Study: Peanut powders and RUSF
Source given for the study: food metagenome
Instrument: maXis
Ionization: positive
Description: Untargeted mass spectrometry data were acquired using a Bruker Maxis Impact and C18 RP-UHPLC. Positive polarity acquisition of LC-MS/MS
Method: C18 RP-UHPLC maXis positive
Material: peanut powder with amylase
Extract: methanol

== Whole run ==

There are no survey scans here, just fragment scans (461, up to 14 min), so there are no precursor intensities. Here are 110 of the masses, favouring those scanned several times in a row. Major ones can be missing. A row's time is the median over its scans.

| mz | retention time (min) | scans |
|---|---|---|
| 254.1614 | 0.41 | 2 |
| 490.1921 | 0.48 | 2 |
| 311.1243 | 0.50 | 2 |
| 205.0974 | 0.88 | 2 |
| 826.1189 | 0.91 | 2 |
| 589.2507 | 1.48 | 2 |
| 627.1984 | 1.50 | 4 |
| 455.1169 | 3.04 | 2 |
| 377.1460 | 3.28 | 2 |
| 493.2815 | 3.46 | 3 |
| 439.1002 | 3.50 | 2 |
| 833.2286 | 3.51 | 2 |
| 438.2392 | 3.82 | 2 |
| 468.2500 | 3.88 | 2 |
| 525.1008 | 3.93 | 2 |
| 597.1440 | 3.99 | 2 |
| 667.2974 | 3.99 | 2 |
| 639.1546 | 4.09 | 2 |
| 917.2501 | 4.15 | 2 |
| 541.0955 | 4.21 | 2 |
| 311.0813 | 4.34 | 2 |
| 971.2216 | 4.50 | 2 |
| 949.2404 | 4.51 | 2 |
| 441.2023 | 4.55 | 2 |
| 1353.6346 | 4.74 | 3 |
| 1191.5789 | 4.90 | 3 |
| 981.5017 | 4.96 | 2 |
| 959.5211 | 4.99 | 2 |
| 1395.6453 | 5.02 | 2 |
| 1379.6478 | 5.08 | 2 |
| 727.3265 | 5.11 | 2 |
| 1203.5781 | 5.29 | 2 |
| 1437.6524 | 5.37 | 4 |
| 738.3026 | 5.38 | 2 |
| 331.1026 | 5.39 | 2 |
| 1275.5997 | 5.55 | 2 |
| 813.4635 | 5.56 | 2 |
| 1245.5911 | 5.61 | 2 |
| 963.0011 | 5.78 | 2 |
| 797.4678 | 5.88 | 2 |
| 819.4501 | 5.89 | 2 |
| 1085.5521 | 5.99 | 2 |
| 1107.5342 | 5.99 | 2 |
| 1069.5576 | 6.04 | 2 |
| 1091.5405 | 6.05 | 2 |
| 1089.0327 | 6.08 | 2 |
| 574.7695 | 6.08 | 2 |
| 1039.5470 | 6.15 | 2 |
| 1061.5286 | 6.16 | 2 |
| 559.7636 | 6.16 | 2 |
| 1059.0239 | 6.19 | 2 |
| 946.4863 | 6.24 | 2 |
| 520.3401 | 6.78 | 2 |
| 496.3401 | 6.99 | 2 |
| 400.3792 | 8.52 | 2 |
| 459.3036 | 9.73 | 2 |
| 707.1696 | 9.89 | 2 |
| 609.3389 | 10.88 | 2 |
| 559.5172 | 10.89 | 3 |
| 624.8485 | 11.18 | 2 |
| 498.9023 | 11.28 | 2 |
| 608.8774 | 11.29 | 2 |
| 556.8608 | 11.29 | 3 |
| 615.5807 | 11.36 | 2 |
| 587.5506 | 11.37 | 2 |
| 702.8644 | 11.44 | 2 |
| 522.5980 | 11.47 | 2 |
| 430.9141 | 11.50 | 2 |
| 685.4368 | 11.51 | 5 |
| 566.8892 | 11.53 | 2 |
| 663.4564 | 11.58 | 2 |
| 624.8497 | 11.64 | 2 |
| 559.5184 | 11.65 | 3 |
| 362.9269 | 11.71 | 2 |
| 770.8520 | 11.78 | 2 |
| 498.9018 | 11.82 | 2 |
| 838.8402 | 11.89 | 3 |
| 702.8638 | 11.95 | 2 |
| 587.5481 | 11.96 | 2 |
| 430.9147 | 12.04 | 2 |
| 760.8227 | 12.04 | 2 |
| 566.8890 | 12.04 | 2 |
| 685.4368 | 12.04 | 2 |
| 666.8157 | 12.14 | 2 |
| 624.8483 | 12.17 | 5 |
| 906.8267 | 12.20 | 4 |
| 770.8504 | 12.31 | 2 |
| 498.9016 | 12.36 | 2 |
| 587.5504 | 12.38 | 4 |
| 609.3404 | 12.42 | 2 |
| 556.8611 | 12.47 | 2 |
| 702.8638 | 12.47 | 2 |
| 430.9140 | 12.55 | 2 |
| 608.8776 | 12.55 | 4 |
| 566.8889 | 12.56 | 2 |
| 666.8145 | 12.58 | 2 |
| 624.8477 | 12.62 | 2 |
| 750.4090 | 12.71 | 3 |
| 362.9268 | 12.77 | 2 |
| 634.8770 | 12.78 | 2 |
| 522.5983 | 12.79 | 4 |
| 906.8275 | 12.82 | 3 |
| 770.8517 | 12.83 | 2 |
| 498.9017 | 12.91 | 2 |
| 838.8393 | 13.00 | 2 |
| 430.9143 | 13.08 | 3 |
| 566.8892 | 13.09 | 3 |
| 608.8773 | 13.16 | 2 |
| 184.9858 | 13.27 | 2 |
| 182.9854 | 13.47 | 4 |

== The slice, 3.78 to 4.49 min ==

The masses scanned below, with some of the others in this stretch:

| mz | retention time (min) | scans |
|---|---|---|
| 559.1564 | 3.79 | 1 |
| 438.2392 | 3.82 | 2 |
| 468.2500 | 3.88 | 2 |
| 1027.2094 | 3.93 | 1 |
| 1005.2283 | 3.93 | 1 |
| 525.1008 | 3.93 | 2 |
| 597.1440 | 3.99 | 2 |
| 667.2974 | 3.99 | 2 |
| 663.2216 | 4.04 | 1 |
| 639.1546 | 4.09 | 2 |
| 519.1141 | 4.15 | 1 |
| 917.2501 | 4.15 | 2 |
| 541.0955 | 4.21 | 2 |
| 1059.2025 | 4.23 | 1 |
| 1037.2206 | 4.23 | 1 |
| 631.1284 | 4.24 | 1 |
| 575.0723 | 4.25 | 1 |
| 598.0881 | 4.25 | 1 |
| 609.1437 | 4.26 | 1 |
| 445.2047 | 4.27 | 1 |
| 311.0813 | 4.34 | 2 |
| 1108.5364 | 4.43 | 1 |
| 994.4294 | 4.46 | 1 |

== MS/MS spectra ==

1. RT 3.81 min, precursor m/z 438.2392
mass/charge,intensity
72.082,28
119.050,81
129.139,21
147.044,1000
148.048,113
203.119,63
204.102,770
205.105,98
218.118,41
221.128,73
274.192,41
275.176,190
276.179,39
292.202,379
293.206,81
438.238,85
[M+H]+, C25H31N3O4, c1(C=CC(=O)NCCCNCCCCNC(=O)C=Cc2ccc(O)cc2)ccc(O)cc1, Dicoumaroyl Spermidine [level 2]. Class: Benzene and substituted derivatives.
Peak assignments:
- 72.082: C4H10N+
- 119.050: C8H7O+
- 129.139: C7H17N2+
- 147.044: C9H7O2+ coumaroyl acylium
- 203.119: C12H15N2O+
- 204.102: C12H14NO2+
- 221.128: C12H17N2O2+
- 274.192: C16H24N3O+ (C9H8O3 lost)
- 275.176: C16H23N2O2+ (C9H9NO2 lost)
- 292.202: C16H26N3O2+ (C9H6O2 lost)
- 438.238: C25H32N3O4+ (precursor)

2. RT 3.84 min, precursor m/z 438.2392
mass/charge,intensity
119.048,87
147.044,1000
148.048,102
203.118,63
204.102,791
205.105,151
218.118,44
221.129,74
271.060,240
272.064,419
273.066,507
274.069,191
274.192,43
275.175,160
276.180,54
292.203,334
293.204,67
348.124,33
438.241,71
Tentative: Dicoumaroyl Spermidine (C25H31N3O4, [M+H]+), O=C(C=Cc1ccc(O)cc1)NCCCCNCCCNC(=O)C=Cc1ccc(O)cc1, or a close isomer. Compound class: Benzenoids / Benzene and substituted derivatives.
Peak assignments:
- 147.044: C9H7O2+
- 203.118: C12H15N2O+
- 204.102: C12H14NO2+
- 221.129: C12H17N2O2+
- 274.192: C16H24N3O+ (C9H8O3 lost)
- 275.175: C16H23N2O2+ (C9H9NO2 lost)
- 292.203: C16H26N3O2+ (C9H6O2 lost)
- 438.241: C25H32N3O4+ (precursor)

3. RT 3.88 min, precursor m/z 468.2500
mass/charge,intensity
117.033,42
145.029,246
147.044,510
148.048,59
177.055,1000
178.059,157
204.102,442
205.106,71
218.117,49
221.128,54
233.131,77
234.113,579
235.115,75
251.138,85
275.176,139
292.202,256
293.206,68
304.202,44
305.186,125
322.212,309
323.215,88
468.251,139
Tentatively COc1cc(C=CC(=O)NCCCCN(CCCN)C(=O)C=Cc2ccc(O)cc2)ccc1O or a related isomer (C26H33N3O5, [M+H]+). Estimated probability 0.53.
Possible structures for C26H33N3O5 [M+H]+ (probability):
- 12% COc1cc(C=CC(=O)NCCCCN(CCCN)C(=O)C=Cc2ccc(O)cc2)ccc1O
- 11% COc1cc(C=CC(=O)NCCCCNCCCNC(=O)C=Cc2ccc(O)cc2)ccc1O
- 10% COc1cc(C=CC(=O)N(CCCCN)CCCNC(=O)C=Cc2ccc(O)cc2)ccc1O
- 5% COc1cc(C=CC(=O)NCCCNCCCCNC(=O)C=Cc2ccc(O)cc2)ccc1O
- 62% other
Peak assignments:
- 117.033: C8H5O+
- 145.029: C9H5O2+
- 147.044: C9H7O2+
- 177.055: C10H9O3+
- 204.102: C12H14NO2+
- 221.128: C12H17N2O2+
- 234.113: C13H16NO3+
- 275.176: C16H23N2O2+ (C10H11NO3 lost)
- 292.202: C16H26N3O2+ (C10H8O3 lost)
- 304.202: C17H26N3O2+ (C9H8O3 lost)
- 305.186: C17H25N2O3+ (C9H9NO2 lost)
- 322.212: C17H28N3O3+ (C9H6O2 lost)
- 468.251: C26H34N3O5+ (precursor)

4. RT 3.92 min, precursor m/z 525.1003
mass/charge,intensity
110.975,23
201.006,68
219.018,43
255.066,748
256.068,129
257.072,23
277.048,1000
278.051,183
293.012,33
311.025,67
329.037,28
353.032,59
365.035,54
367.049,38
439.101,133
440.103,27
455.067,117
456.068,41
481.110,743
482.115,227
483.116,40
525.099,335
Likely Malonyldaidzin, O=C(O)CC(=O)OCC1OC(Oc2ccc3c(=O)c(-c4ccc(O)cc4)coc3c2)C(O)C(O)C1O or a close isomer (C24H22O12, [M+Na]+). Estimated probability 0.82.
Possible structures for C24H22O12 [M+Na]+ (probability):
- 43% Malonyldaidzin, O=C(O)CC(=O)OCC1OC(Oc2ccc3c(=O)c(-c4ccc(O)cc4)coc3c2)C(O)C(O)C1O
- 7% O=C(O)CC(=O)OCC1OC(Oc2cc(O)c3c(=O)c(-c4ccccc4)coc3c2)C(O)C(O)C1O
- 50% other
Peak assignments:
- 255.066: C15H11O4+
- 277.048: C15H10NaO4+
- 311.025: C9H11O12+
- 439.101: C21H20NaO9+ (C3H2O3 lost)
- 481.110: C23H22NaO10+ (CO2 lost)
- 525.099: C24H22NaO12+ (precursor)

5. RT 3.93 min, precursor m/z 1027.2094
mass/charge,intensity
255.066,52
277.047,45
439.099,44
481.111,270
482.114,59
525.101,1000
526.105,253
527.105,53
Elutes with scan 4, and together they fit one molecule, C24H22O12, as [M+Na]+ there and [2M+Na]+ here. That would make the ion C48H44NaO24+.

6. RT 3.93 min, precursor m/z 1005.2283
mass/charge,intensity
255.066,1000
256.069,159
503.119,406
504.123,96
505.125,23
Comes out with scan 4, and the two masses fit one molecule, C24H22O12, as [M+Na]+ there and [2M+H]+ here. That would make the ion C48H45O24+.
Peak assignments:
- 255.066: C15H11O4+
- 503.119: C24H23O12+

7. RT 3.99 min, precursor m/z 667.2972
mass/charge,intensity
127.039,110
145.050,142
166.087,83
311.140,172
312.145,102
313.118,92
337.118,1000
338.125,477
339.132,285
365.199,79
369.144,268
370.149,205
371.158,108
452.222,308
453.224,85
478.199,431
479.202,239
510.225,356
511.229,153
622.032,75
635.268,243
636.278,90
C34H43N4O10+; most likely C34H42N4O10 as [M+H]+. No structure assigned. Estimated probability 0.93. Likely class: Tetrapyrroles and derivatives.
Possible structures for C34H42N4O10 [M+H]+ (probability):
- 16% COC(=O)C1C(=O)c2c([nH]c(CC3NC(=O)C(C)=C3CCO)c2C)C1c1[nH]c(CC2NC(=O)C(C(O)CO)=C2C)c(C)c1CCC(=O)O (in silico)
- 84% other
Peak assignments:
- 127.039: C6H7O3+
- 166.087: C9H12NO2+
- 311.140: C18H19N2O3+
- 312.145: C15H22NO6+
- 313.118: C17H17N2O4+
- 337.118: C19H17N2O4+
- 338.125: C16H20NO7+
- 339.132: C14H19N4O6+
- 365.199: C21H25N4O2+
- 369.144: C17H23NO8+•
- 370.149: C15H22N4O7+•
- 371.158: C15H23N4O7+
- 478.199: C26H28N3O6+ (C8H15NO4 lost)
- 479.202: C23H31N2O9+ (C11H12N2O lost)
- 510.225: C27H32N3O7+ (C7H11NO3 lost)

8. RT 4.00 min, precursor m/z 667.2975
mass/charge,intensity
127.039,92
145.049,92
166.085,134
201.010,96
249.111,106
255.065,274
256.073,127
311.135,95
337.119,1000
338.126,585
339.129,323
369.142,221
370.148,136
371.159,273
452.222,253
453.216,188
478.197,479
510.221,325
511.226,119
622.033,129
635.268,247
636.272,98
C34H43N4O10+; most likely C34H42N4O10 as [M+H]+. No structure assigned. Estimated probability 0.93. Likely class: Tetrapyrroles and derivatives.
Possible structures for C34H42N4O10 [M+H]+ (probability):
- 16% COC(=O)C1C(=O)c2c([nH]c(CC3NC(=O)C(C)=C3CCO)c2C)C1c1[nH]c(CC2NC(=O)C(C(O)CO)=C2C)c(C)c1CCC(=O)O (in silico)
- 84% other
Peak assignments:
- 127.039: C6H7O3+
- 145.049: C6H9O4+
- 166.085: C7H10N4O+•
- 249.111: C12H15N3O3+•
- 255.065: C15H11O4+
- 256.073: C13H10N3O3+
- 337.119: C19H17N2O4+
- 338.126: C19H18N2O4+•
- 339.129: C13H23O10+
- 369.142: C15H21N4O7+
- 370.148: C15H22N4O7+•
- 371.159: C17H25NO8+•
- 452.222: C30H30NO3+
- 478.197: C26H28N3O6+ (C8H15NO4 lost)
- 510.221: C24H34N2O10+•

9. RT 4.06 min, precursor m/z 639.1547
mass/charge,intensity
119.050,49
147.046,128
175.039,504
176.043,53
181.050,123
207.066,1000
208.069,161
Ion formula C28H31O17+; adduct and structure open. Estimated probability 0.99. Likely class: Organooxygen compounds.
Peak assignments:
- 119.050: C8H7O+
- 175.039: C10H7O3+
- 181.050: C9H9O4+
- 207.066: C11H11O4+

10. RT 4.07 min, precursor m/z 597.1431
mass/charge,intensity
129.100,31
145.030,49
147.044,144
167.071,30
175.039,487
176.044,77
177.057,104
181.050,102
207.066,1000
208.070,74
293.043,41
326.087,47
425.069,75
Best ion formula, uncertain: C26H29O16+. Estimated probability 0.79.
Peak assignments:
- 147.044: C9H7O2+
- 175.039: C10H7O3+
- 181.050: C9H9O4+
- 207.066: C11H11O4+

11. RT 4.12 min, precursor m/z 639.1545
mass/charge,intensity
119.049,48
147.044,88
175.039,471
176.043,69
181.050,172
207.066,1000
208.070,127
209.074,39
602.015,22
Ion formula C28H31O17+; adduct and structure open. Estimated probability 0.99. Likely class: Organooxygen compounds.
Peak assignments:
- 119.049: C8H7O+
- 147.044: C9H7O2+
- 175.039: C10H7O3+
- 181.050: C9H9O4+
- 207.066: C11H11O4+

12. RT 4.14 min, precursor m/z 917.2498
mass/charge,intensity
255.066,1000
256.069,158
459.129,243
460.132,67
Ion formula C46H45O20+; adduct and structure open. Estimated probability 0.95.
Peak assignments:
- 255.066: C15H11O4+
- 459.129: C23H23O10+

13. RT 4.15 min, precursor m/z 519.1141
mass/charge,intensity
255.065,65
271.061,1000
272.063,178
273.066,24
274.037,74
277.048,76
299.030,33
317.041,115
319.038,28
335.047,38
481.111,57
Ion formula C24H23O13+; adduct and structure open. Estimated probability 0.99.
Possible structures (probability):
- 10% Pelargonidin 3-O-(6-O-malonyl-glucoside), O=C(O)CC(=O)OCC1OC(Oc2cc3c(O)cc(O)cc3[o+]c2-c2ccc(O)cc2)C(O)C(O)C1O as [M]+
- 5% Malonylgenistin, O=C(O)CC(=O)OCC1OC(Oc2cc(O)c3c(=O)c(-c4ccc(O)cc4)coc3c2)C(O)C(O)C1O as [M+H]+
- 85% other
Peak assignments:
- 271.061: C15H11O5+

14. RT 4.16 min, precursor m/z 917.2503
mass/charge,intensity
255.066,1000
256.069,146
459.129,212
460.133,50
Ion formula C46H45O20+; adduct and structure open. Estimated probability 0.95.
Peak assignments:
- 255.066: C15H11O4+
- 459.129: C23H23O10+

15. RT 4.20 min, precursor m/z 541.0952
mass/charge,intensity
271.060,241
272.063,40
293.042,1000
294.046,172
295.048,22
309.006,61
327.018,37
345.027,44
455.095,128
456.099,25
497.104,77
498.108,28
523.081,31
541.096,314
Likely Malonylgenistin, O=C(O)CC(=O)OCC1OC(Oc2cc(O)c3c(=O)c(-c4ccc(O)cc4)coc3c2)C(O)C(O)C1O or a close isomer (C24H22O13, [M+Na]+). Estimated probability 0.75.
Possible structures for C24H22O13 [M+Na]+ (probability):
- 23% Malonylgenistin, O=C(O)CC(=O)OCC1OC(Oc2cc(O)c3c(=O)c(-c4ccc(O)cc4)coc3c2)C(O)C(O)C1O
- 16% O=C(O)CC(=O)OCC1OC(Oc2cc(O)c3c(=O)cc(-c4ccc(O)cc4)oc3c2)C(O)C(O)C1O
- 61% other
Peak assignments:
- 271.060: C15H11O5+
- 293.042: C15H10NaO5+
- 309.006: C7H10NaO12+
- 455.095: C21H20NaO10+ (C3H2O3 lost)
- 541.096: C24H22NaO13+ (precursor)

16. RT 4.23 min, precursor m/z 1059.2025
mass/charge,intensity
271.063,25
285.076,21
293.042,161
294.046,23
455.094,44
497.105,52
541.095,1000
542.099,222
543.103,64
Appears at about the same time as scan 15, and the two masses fit one molecule, C24H22O13, as [M+Na]+ there and [2M+Na]+ here. That would make the ion C48H44NaO26+.

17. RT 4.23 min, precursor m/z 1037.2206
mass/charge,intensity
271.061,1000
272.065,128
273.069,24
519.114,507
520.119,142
Appears at about the same time as scan 15, and the two masses fit one molecule, C24H22O13, as [M+Na]+ there and [2M+H]+ here. The ion is then C48H45O26+.
Peak assignments:
- 271.061: C15H11O5+
- 519.114: C24H23O13+

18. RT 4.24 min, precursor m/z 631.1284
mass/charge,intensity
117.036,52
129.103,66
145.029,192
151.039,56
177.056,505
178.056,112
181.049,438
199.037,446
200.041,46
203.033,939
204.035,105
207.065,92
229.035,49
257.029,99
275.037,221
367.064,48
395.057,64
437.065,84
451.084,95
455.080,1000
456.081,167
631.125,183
C27H28NaO16+; most likely C27H28O16 as [M+Na]+. No structure assigned. Estimated probability 0.97.
Peak assignments:
- 145.029: C9H5O2+
- 151.039: C8H7O3+
- 177.056: C10H9O3+
- 199.037: C10H8NaO3+
- 203.033: C9H8NaO4+
- 207.065: C11H11O4+
- 229.035: C9H9O7+
- 257.029: C10H9O8+
- 275.037: C8H12NaO9+
- 367.064: C14H16NaO10+
- 455.080: C17H20NaO13+ (C10H8O3 lost)
- 631.125: C27H28NaO16+ (precursor)

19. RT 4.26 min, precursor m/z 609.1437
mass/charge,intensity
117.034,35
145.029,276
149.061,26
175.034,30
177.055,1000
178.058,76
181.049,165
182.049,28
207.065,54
Best ion formula, uncertain: C27H29O16+. Estimated probability 0.73.
Peak assignments:
- 145.029: C9H5O2+
- 177.055: C10H9O3+
- 207.065: C11H11O4+

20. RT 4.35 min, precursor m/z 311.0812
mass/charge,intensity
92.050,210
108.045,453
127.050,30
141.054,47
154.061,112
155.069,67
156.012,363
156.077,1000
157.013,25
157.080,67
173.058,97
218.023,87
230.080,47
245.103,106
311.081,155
[M+H]+ of C12H14N4O4S, probably Sulfadimethoxine, COc1cc(NS(=O)(=O)c2ccc(N)cc2)nc(OC)n1. Estimated probability 0.79. Likely class: Benzene and substituted derivatives.
Possible structures for C12H14N4O4S [M+H]+ (probability):
- 79% Sulfadimethoxine, COc1cc(NS(=O)(=O)c2ccc(N)cc2)nc(OC)n1
- 9% sulphamoprine, COc1cc(OC)nc(NS(=O)(=O)c2ccc(N)cc2)n1
- 5% Sulfadoxine, COc1ncnc(NS(=O)(=O)c2ccc(N)cc2)c1OC
- 7% other
Peak assignments:
- 92.050: C6H6N+
- 108.045: C6H6NO+
- 154.061: C6H8N3O2+ (C6H7NO2S lost)
- 156.012: C6H6NO2S+ (C6H9N3O2 lost)
- 156.077: C6H10N3O2+ (C6H5NO2S lost)
- 218.023: C6H8N3O4S+ (C6H7N lost)
- 245.103: C12H13N4O2+ (H2O2S lost)
- 311.081: C12H15N4O4S+ (precursor)

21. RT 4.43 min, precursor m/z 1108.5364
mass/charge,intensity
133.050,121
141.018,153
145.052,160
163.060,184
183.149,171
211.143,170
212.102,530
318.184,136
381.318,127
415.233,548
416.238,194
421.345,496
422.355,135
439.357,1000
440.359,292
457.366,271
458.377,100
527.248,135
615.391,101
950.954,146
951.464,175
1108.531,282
Low-mass fragments fit 133.050 C5H9O4+.

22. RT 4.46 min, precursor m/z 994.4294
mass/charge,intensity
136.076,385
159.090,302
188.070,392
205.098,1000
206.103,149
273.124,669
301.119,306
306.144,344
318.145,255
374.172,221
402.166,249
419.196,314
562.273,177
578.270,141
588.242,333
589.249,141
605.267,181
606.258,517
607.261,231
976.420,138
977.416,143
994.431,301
Losses from the precursor: H2O to 976.420. Low-mass fragments fit 136.076 C8H10NO+.

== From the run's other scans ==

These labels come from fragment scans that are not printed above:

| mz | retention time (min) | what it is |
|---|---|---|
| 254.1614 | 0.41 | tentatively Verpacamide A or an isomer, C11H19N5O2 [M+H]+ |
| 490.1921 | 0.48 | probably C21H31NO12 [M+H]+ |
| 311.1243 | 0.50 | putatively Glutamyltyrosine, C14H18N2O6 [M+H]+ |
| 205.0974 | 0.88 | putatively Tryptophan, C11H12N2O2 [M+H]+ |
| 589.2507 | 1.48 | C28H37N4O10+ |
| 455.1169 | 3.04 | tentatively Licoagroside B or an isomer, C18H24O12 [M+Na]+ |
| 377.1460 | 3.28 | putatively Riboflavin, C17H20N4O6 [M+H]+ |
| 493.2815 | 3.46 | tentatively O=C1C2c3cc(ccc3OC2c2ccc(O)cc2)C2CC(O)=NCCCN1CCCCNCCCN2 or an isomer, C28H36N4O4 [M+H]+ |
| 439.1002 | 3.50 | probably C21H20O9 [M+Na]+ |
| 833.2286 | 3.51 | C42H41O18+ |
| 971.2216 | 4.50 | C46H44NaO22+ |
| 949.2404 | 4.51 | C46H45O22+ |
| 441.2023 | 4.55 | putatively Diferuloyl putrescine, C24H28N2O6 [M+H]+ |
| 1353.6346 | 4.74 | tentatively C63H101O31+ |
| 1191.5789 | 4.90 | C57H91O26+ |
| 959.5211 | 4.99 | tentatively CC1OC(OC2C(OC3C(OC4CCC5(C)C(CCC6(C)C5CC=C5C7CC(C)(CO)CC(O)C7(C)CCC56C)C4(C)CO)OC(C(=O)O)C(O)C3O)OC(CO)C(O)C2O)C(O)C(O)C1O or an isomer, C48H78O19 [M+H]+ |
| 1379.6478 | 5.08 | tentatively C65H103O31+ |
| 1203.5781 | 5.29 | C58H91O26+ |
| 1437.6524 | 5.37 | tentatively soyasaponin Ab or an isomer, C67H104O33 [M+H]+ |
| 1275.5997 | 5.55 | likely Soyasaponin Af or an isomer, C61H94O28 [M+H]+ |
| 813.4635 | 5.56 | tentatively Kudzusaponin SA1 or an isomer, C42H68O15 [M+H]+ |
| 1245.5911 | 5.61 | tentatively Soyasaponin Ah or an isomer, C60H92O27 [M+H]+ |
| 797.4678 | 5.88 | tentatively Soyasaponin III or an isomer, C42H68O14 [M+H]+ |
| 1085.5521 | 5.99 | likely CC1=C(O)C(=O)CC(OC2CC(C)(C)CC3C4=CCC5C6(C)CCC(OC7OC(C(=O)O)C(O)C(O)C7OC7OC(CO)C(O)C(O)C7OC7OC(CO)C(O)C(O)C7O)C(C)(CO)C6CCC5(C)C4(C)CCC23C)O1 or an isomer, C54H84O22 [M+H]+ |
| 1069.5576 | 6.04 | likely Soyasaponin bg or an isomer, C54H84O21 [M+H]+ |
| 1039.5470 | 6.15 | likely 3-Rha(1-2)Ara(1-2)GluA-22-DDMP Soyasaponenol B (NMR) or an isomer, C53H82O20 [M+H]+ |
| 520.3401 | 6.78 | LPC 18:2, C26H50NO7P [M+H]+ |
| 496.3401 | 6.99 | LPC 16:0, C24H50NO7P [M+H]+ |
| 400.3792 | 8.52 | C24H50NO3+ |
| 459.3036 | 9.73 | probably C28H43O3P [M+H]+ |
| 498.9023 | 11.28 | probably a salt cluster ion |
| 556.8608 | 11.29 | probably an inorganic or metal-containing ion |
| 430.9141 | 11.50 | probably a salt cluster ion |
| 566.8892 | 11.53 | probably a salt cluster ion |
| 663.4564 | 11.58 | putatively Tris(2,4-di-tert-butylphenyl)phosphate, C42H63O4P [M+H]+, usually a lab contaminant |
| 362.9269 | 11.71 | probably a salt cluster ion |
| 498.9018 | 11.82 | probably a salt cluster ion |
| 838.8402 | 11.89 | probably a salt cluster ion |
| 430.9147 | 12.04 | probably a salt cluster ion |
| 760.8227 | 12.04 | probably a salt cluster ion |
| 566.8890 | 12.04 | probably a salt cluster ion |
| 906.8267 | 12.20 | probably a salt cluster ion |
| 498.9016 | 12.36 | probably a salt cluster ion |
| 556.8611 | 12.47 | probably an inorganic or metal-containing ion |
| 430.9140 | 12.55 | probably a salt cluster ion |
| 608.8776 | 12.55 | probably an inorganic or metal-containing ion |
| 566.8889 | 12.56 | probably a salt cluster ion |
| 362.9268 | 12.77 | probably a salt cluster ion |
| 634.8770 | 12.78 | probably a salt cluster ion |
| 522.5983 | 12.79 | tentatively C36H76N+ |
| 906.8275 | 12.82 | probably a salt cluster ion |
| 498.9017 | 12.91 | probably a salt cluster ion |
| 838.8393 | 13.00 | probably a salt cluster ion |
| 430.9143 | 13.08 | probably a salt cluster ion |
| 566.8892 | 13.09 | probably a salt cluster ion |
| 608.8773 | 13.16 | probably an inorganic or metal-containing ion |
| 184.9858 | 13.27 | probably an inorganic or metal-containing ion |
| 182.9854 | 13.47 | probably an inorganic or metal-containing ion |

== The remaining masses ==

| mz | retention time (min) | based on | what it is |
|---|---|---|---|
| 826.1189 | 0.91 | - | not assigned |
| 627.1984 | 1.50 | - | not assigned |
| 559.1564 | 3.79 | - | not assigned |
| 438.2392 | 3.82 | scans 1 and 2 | putatively Dicoumaroyl Spermidine, C25H31N3O4 [M+H]+ |
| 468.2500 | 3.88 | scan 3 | tentatively COc1cc(C=CC(=O)NCCCCN(CCCN)C(=O)C=Cc2ccc(O)cc2)ccc1O or an isomer, C26H33N3O5 [M+H]+ |
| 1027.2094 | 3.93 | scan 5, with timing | probably [2M+Na]+ of the molecule that gives 525.1008 (likely Malonyldaidzin or an isomer) |
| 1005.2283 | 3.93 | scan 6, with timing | probably [2M+H]+ of the molecule that gives 525.1008 (likely Malonyldaidzin or an isomer) |
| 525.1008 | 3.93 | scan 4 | likely Malonyldaidzin or an isomer, C24H22O12 [M+Na]+ |
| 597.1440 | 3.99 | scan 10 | tentatively C26H29O16+ |
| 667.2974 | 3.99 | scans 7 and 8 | probably C34H42N4O10 [M+H]+ |
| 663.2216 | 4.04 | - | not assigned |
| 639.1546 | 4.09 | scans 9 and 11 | C28H31O17+ |
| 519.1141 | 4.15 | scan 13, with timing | probably [M+H]+ of the molecule that gives 541.0955 (likely Malonylgenistin or an isomer) |
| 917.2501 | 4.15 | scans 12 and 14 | C46H45O20+ |
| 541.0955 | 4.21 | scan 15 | likely Malonylgenistin or an isomer, C24H22O13 [M+Na]+ |
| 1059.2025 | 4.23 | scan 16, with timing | probably [2M+Na]+ of the molecule that gives 541.0955 (likely Malonylgenistin or an isomer) |
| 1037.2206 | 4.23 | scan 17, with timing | probably [2M+H]+ of the molecule that gives 541.0955 (likely Malonylgenistin or an isomer) |
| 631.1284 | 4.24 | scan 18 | probably C27H28O16 [M+Na]+ |
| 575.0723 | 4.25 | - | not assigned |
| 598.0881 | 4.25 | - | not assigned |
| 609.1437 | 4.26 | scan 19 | tentatively C27H29O16+ |
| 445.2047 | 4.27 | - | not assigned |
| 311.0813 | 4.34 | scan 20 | likely Sulfadimethoxine, C12H14N4O4S [M+H]+, often an added standard |
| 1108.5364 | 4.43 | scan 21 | not assigned |
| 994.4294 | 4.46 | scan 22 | not assigned |
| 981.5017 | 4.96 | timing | probably [M+Na]+ of the molecule that gives 959.5211 (C48H78O19) |
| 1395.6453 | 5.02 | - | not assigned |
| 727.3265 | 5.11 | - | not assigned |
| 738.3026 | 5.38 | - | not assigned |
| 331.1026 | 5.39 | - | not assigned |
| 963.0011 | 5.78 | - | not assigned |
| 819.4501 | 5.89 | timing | probably [M+Na]+ of the molecule that gives 797.4678 (tentatively Soyasaponin III or an isomer) |
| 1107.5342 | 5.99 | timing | probably [M+Na]+ of the molecule that gives 1085.5521 (C54H84O22) |
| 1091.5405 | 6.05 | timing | probably [M+Na]+ of the molecule that gives 1069.5576 (likely Soyasaponin bg or an isomer) |
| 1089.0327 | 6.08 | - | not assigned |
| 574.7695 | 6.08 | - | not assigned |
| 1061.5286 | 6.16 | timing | probably [M+Na]+ of the molecule that gives 1039.5470 (C53H82O20) |
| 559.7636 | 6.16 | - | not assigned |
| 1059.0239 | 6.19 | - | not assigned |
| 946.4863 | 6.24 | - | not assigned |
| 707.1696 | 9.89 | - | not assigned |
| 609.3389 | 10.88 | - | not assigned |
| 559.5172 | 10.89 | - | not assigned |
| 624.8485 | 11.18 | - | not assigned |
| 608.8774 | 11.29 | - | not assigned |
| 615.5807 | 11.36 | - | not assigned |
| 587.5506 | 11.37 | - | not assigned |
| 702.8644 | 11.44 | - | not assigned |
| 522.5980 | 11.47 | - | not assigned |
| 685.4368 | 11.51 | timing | probably [M+Na]+ of the molecule that gives 663.4564 (putatively Tris(2,4-di-tert-butylphenyl)phosphate), usually a lab contaminant |
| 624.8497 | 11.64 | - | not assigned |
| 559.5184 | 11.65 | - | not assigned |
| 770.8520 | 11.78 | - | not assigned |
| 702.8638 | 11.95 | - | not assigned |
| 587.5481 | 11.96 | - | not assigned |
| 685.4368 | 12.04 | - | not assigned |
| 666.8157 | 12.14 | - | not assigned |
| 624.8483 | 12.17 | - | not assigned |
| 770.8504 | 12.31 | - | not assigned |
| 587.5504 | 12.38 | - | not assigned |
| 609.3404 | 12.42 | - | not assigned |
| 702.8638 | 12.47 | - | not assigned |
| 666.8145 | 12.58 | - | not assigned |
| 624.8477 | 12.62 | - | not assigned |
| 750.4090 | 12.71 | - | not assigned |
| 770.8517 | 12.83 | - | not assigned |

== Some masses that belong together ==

- At 3.93 min, 3 masses probably come from one molecule, likely Malonyldaidzin or an isomer (C24H22O12): 525.1008 [M+Na]+, 1005.2283 [2M+H]+ and 1027.2094 [2M+Na]+.
- At 4.21 min, 4 masses probably come from one molecule, likely Malonylgenistin or an isomer (C24H22O13): 541.0955 [M+Na]+, 519.1141 [M+H]+, 1037.2206 [2M+H]+ and 1059.2025 [2M+Na]+.
- At 4.99 min, 2 masses probably come from one molecule, tentatively CC1OC(OC2C(OC3C(OC4CCC5(C)C(CCC6(C)C5CC=C5C7CC(C)(CO)CC(O)C7(C)CCC56C)C4(C)CO)OC(C(=O)O)C(O)C3O)OC(CO)C(O)C2O)C(O)C(O)C1O or an isomer (C48H78O19): 959.5211 [M+H]+ and 981.5017 [M+Na]+.
- At 5.88 min, 2 masses probably come from one molecule, tentatively Soyasaponin III or an isomer (C42H68O14): 797.4678 [M+H]+ and 819.4501 [M+Na]+.
- At 5.99 min, 2 masses probably come from one molecule, likely CC1=C(O)C(=O)CC(OC2CC(C)(C)CC3C4=CCC5C6(C)CCC(OC7OC(C(=O)O)C(O)C(O)C7OC7OC(CO)C(O)C(O)C7OC7OC(CO)C(O)C(O)C7O)C(C)(CO)C6CCC5(C)C4(C)CCC23C)O1 or an isomer (C54H84O22): 1085.5521 [M+H]+ and 1107.5342 [M+Na]+.
- At 6.04 min, 2 masses probably come from one molecule, likely Soyasaponin bg or an isomer (C54H84O21): 1069.5576 [M+H]+ and 1091.5405 [M+Na]+.
- At 6.15 min, 2 masses probably come from one molecule, likely 3-Rha(1-2)Ara(1-2)GluA-22-DDMP Soyasaponenol B (NMR) or an isomer (C53H82O20): 1039.5470 [M+H]+ and 1061.5286 [M+Na]+.
- At 11.58 min, 2 masses probably come from one molecule, putatively Tris(2,4-di-tert-butylphenyl)phosphate (C42H63O4P), usually a lab contaminant: 663.4564 [M+H]+ and 685.4368 [M+Na]+.